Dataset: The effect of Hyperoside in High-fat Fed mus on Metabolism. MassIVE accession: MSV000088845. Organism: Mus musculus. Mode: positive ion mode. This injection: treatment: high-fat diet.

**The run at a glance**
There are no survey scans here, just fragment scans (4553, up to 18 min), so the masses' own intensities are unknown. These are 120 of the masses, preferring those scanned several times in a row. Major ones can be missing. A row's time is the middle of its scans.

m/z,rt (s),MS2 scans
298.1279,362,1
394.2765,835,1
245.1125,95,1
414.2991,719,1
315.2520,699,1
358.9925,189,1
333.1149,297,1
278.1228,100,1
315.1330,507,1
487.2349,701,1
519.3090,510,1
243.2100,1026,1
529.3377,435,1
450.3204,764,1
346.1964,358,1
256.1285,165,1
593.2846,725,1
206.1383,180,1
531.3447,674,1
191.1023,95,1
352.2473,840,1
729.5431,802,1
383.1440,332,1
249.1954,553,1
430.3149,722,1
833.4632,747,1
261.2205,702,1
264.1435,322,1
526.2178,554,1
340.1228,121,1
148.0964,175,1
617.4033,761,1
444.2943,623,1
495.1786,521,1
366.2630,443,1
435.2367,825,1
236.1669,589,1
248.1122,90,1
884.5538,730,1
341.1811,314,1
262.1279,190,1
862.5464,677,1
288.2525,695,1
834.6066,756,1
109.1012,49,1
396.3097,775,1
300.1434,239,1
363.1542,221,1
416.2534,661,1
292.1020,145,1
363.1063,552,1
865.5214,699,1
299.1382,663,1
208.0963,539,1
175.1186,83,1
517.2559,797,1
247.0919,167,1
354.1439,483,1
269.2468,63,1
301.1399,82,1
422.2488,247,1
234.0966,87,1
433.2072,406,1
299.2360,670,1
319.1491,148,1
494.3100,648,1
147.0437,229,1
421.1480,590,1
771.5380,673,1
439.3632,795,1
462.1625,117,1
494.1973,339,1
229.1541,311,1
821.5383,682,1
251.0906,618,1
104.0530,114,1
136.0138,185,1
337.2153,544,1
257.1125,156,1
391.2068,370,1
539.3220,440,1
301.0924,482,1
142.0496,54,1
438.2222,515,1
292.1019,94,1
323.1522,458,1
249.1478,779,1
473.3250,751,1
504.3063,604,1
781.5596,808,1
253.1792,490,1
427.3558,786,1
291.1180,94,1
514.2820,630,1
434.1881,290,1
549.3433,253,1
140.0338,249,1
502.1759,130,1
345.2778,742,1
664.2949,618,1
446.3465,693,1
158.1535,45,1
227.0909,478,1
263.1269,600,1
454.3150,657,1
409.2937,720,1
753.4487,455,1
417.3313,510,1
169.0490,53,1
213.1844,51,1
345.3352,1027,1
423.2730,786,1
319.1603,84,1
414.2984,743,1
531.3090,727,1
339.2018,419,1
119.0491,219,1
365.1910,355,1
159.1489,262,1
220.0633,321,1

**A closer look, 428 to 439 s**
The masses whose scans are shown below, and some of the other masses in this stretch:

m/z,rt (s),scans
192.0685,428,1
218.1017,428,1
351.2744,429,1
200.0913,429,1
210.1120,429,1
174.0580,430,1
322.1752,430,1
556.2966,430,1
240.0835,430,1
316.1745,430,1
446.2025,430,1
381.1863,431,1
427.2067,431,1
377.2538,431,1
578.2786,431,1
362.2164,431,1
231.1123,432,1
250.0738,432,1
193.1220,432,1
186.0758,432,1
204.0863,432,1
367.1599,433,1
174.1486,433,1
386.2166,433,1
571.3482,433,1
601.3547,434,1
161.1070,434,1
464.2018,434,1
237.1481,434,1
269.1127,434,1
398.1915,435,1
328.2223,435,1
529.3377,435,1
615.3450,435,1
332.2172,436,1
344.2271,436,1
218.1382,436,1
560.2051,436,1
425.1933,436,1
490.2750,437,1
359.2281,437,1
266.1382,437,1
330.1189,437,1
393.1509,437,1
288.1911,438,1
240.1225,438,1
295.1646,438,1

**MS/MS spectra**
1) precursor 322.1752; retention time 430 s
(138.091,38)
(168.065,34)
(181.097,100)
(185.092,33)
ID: Ion formula probably C16H24N3O4+. The call may need more than this one scan.

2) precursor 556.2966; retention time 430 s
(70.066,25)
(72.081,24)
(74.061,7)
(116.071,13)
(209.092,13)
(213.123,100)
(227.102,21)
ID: Ion formula C25H42N5O9+; adduct and structure open. Class: Polypeptides.

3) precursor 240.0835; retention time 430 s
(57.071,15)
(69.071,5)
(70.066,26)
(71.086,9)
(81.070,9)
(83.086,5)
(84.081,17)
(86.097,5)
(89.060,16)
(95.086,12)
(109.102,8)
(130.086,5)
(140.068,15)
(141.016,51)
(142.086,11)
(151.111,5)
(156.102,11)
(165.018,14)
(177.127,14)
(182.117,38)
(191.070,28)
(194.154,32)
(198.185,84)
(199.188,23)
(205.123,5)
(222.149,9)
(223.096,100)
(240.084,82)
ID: Ion formula C9H15NNaO5+; adduct and structure open. Another ion of the same compound would help confirm this.

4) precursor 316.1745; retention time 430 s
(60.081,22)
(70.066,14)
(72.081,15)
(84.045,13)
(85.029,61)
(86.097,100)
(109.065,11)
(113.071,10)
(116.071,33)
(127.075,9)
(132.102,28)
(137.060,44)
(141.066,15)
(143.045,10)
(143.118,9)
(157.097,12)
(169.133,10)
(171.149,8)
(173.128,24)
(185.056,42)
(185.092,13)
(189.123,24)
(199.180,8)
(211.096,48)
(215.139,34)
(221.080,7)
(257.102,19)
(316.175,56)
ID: CAR 8:2;O2, C15H25NO6, [M+H]+; acylcarnitine by its class-specific fragments.

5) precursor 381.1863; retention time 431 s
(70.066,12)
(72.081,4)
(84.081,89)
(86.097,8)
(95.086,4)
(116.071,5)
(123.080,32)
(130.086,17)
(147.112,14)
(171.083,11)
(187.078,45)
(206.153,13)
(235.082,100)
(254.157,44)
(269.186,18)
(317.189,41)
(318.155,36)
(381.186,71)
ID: Low-mass fragments fit 147.112 C6H15N2O2+, 130.086 C6H12NO2+, 123.080 C8H11O+, 84.081 C5H10N+, 70.066 C4H8N+. Possible markers: 84.081 (lysine or pipecolate immonium). Formula candidates: C16H33N2O4S2+, score 0.80. Top candidate: [M+H]+ of C16H32N2O4S2. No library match.

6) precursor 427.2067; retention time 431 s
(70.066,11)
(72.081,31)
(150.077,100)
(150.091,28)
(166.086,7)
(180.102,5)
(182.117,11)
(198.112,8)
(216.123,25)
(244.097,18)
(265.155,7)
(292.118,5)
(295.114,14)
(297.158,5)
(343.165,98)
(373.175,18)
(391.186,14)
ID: Mass differences fit 2 H2O to 391.186, 3 H2O to 373.175. Low-mass fragments fit 150.091 C9H12NO+, 150.077 C6H8N5+. Formula: undetermined. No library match.

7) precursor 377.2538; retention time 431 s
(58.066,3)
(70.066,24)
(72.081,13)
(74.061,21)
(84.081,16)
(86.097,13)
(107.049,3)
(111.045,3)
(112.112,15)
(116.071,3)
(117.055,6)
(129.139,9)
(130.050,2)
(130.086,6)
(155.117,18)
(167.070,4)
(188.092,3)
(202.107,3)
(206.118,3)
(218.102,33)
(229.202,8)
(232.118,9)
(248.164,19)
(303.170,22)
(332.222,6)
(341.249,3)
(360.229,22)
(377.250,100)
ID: Mass differences fit NH3 to 360.229. Low-mass fragments fit 155.117 C8H15N2O+, 129.139 C7H17N2+, 117.055 C5H9O3+, 112.112 C7H14N+, 72.081 C4H10N+. Formula: undetermined. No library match.

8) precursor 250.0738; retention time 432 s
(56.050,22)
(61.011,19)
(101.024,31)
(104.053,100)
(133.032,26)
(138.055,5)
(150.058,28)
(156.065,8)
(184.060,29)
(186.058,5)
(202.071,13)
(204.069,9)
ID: Mass differences fit CH4S to 202.071. Likely N-succinyl methionine, CSCCC(NC(=O)CCC(=O)O)C(=O)O (C9H15NO5S, [M+H]+). Class: Carboxylic acids and derivatives.
Ranked candidates for C9H15NO5S [M+H]+: N-succinyl methionine, CSCCC(NC(=O)CCC(=O)O)C(=O)O (76%); none of these (24%)

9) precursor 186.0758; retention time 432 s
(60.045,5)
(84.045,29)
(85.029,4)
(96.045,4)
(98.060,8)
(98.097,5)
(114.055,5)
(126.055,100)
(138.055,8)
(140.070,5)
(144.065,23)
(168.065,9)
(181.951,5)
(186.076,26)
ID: Ion formula C8H12NO4+; adduct and structure open.
Ranked candidates: CC(=O)NC1C2OCC(O2)C(O)C1O as [M+H-H2O]+ (6%); N-acetylglucosamine, CC(=O)NC1C(O)OC(CO)C(O)C1O as [M+H-2H2O]+ (5%); CC(=O)NC1=CC(O)C(CO)OC1O as [M+H-H2O]+ (3%); none of these (86%)

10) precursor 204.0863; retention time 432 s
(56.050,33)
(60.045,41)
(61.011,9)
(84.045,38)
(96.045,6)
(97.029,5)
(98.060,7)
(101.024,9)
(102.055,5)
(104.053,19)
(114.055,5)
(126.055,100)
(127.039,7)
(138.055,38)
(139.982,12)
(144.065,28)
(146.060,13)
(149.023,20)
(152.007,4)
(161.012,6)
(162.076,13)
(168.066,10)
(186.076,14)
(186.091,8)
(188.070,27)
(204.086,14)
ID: Ion formula C8H14NO5+; adduct and structure open. Class: Organooxygen compounds.

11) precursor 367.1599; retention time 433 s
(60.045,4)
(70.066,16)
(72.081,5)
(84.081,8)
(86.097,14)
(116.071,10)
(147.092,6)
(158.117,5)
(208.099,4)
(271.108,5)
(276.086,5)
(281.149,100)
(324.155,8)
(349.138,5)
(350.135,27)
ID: Mass differences fit NH3 to 350.135. Low-mass fragments fit 147.092 C9H11N2+, 116.071 C5H10NO2+, 86.097 C5H12N+, 84.081 C5H10N+. Formula candidates: C16H23N4O6+, score 0.54. Top candidate: [M+H]+ of C16H22N4O6. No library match.

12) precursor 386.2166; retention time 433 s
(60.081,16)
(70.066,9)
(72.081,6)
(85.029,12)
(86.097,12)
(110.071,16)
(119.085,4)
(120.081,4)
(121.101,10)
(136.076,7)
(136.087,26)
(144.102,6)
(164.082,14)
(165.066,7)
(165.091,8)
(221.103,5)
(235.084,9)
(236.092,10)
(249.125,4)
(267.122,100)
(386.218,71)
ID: Ion formula probably C19H32NO7+.

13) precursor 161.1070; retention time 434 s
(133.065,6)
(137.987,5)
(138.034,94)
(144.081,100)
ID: Mass differences fit NH3 to 144.081. Likely formula C10H12N2 ([M+H]+, ion C10H13N2+). Class: Indoles and derivatives.
Ranked candidates for C10H12N2 [M+H]+: Tryptamine, NCCc1c[nH]c2ccccc12 (13%); Anatabine, C1=CCC(c2cccnc2)NC1 (11%); 1-(3H-indol-6-yl)ethanamine, CC(N)c1ccc2c(c1)N=CC2 (7%); none of these (69%)

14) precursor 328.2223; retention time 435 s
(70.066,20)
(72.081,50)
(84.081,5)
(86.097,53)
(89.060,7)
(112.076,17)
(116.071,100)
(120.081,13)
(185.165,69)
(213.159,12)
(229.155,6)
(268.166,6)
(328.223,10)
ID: Likely formula C16H29N3O4 ([M+H]+, ion C16H30N3O4+). Class: Carboxylic acids and derivatives.
Ranked candidates for C16H29N3O4 [M+H]+: Ile-Val-Pro, CCC(C)C(N)C(=O)NC(C(=O)N1CCCC1C(=O)O)C(C)C (10%); Val-Ile-Pro, CCC(C)C(NC(=O)C(N)C(C)C)C(=O)N1CCCC1C(=O)O (8%); Leu-Val-Pro, CC(C)CC(N)C(=O)NC(C(=O)N1CCCC1C(=O)O)C(C)C (6%); Val-Leu-Pro, CC(C)CC(NC(=O)C(N)C(C)C)C(=O)N1CCCC1C(=O)O (4%); none of these (72%)

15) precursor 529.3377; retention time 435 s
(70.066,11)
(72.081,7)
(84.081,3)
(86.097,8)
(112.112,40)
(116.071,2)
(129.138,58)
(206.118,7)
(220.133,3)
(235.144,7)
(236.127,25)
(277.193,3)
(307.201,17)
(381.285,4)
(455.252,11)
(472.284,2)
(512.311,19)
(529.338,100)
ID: Mass differences fit NH3 to 512.311. Low-mass fragments fit 129.138 C7H17N2+, 112.112 C7H14N+, 86.097 C5H12N+. Formula candidates: C29H45N4O5+, score 0.42. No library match.

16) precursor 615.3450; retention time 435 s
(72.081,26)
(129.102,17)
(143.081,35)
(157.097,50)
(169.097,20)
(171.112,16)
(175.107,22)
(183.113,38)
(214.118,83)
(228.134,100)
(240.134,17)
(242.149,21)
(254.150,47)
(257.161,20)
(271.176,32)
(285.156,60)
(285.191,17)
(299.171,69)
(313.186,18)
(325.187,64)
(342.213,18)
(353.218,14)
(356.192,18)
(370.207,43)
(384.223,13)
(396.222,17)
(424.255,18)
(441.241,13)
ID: Low-mass fragments fit 169.097 C8H13N2O2+, 157.097 C7H13N2O2+, 143.081 C6H11N2O2+, 129.102 C6H13N2O+. Formula: undetermined. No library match.

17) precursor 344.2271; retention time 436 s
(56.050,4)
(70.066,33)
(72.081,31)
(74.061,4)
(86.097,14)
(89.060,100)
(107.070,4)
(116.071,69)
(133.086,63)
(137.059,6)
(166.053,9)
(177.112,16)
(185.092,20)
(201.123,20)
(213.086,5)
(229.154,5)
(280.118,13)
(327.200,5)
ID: Ion formula probably C14H34NO8+.

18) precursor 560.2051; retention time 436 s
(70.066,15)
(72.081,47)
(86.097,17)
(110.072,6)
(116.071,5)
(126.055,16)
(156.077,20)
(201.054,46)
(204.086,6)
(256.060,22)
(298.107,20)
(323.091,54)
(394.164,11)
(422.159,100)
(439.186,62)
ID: Low-mass fragments fit 156.077 C6H10N3O2+, 126.055 C6H8NO2+, 116.071 C5H10NO2+, 110.072 C5H8N3+. Formula candidates: C27H34N3O8S+, score 0.15. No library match.

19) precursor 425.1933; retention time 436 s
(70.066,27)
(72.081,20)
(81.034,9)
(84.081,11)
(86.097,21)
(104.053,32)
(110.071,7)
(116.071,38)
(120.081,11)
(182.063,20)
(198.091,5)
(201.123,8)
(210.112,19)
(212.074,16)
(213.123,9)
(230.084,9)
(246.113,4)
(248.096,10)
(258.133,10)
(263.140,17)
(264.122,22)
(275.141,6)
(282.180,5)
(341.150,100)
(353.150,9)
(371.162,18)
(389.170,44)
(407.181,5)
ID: Mass differences fit 3 H2O to 371.162, C6H10O5 to 263.140. Low-mass fragments fit 120.081 C8H10N+, 116.071 C5H10NO2+, 110.071 C5H8N3+, 86.097 C5H12N+, 84.081 C5H10N+. Possible markers: 86.097 (leucine or isoleucine immonium). Formula: undetermined. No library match.

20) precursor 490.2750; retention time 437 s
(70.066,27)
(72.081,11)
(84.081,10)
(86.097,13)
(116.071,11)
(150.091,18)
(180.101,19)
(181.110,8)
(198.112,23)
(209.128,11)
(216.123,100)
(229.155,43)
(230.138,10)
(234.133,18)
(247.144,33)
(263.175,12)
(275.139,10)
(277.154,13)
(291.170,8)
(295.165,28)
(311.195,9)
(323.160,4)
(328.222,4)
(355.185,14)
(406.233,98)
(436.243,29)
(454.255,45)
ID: Likely formula C22H39N3O9 ([M+H]+, ion C22H40N3O9+). Class: Carboxylic acids and derivatives.
Ranked candidates for C22H39N3O9 [M+H]+: CC(C)CC(NC(=O)C1CCCN1C(=O)C(NCC(=O)C(O)C(O)C(O)CO)C(C)C)C(=O)O (in silico) (6%); CCC(C)C(NC(=O)C1CCCN1C(=O)C(NCC(=O)C(O)C(O)C(O)CO)C(C)C)C(=O)O (in silico) (5%); none of these (89%)

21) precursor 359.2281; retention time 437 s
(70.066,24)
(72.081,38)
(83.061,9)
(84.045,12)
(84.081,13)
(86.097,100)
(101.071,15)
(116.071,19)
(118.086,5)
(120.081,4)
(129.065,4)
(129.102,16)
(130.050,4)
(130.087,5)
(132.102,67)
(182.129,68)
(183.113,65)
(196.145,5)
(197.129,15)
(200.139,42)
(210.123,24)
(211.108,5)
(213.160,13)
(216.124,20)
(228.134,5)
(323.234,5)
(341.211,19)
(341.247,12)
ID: Tentatively Gln-Val-Leu, CC(C)CC(NC(=O)C(NC(=O)C(N)CCC(N)=O)C(C)C)C(=O)O or a related isomer (C16H30N4O5, [M+H]+).
Ranked candidates for C16H30N4O5 [M+H]+: Gln-Val-Leu, CC(C)CC(NC(=O)C(NC(=O)C(N)CCC(N)=O)C(C)C)C(=O)O (33%); Gln-Val-Ile, CCC(C)C(NC(=O)C(NC(=O)C(N)CCC(N)=O)C(C)C)C(=O)O (12%); none of these (55%)

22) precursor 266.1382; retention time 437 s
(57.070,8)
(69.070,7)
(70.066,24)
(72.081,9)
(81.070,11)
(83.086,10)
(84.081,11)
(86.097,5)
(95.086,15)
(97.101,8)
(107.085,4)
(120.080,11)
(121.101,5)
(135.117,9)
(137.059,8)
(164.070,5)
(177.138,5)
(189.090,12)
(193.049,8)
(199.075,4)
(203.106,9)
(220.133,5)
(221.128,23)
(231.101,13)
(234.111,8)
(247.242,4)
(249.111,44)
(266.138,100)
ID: Ion formula C14H20NO4+; adduct and structure open.

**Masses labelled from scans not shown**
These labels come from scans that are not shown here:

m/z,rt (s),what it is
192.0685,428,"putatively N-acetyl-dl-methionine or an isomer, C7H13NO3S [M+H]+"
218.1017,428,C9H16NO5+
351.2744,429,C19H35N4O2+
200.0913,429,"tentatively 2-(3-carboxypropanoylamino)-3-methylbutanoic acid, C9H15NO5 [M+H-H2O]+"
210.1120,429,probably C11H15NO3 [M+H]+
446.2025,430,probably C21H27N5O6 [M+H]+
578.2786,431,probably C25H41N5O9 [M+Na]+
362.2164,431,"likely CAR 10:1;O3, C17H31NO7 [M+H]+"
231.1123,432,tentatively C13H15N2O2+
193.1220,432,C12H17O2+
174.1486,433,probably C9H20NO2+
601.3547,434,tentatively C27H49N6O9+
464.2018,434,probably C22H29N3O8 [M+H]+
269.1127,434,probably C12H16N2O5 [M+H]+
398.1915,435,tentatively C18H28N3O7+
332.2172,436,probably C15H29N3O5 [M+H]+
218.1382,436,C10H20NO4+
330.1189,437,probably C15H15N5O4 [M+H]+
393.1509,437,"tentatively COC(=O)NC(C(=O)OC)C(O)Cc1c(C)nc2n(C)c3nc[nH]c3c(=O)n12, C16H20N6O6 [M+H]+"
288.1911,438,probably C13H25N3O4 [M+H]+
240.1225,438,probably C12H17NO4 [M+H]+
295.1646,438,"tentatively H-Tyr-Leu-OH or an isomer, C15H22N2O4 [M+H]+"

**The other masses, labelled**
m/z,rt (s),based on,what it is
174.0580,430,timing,probably [M+H-H2O]+ of the molecule that gives 192.0685 (putatively N-acetyl-dl-methionine or an isomer)
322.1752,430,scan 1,tentatively C16H24N3O4+
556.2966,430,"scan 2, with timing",probably [M+H]+ of the molecule that gives 578.2786 (C25H41N5O9)
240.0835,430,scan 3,probably C9H15NNaO5+
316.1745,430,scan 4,"CAR 8:2;O2, C15H25NO6 [M+H]+"
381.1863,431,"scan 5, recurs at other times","unlabelled (perhaps background, or a peak's tail)"
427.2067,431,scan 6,unlabelled
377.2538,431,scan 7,unlabelled
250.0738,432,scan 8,"likely N-succinyl methionine, C9H15NO5S [M+H]+"
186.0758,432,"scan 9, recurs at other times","C8H12NO4+ (perhaps background, or a peak's tail)"
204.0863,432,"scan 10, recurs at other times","C8H14NO5+ (perhaps background, or a peak's tail)"
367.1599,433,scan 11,unlabelled
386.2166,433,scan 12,tentatively C19H32NO7+
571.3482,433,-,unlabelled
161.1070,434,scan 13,probably C10H12N2 [M+H]+
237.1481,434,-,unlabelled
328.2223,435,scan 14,probably C16H29N3O4 [M+H]+
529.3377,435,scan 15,unlabelled
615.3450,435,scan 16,unlabelled
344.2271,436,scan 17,tentatively C14H34NO8+
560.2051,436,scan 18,unlabelled
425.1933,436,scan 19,unlabelled
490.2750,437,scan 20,probably C22H39N3O9 [M+H]+
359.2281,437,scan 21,"tentatively Gln-Val-Leu or an isomer, C16H30N4O5 [M+H]+"
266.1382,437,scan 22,C14H20NO4+

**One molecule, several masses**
- At 428 s, 2 masses probably come from one molecule, putatively N-acetyl-dl-methionine or an isomer (C7H13NO3S): 192.0685 [M+H]+ and 174.0580 [M+H-H2O]+.
- At 431 s, 2 masses probably come from one molecule, C25H41N5O9: 578.2786 [M+Na]+ and 556.2966 [M+H]+.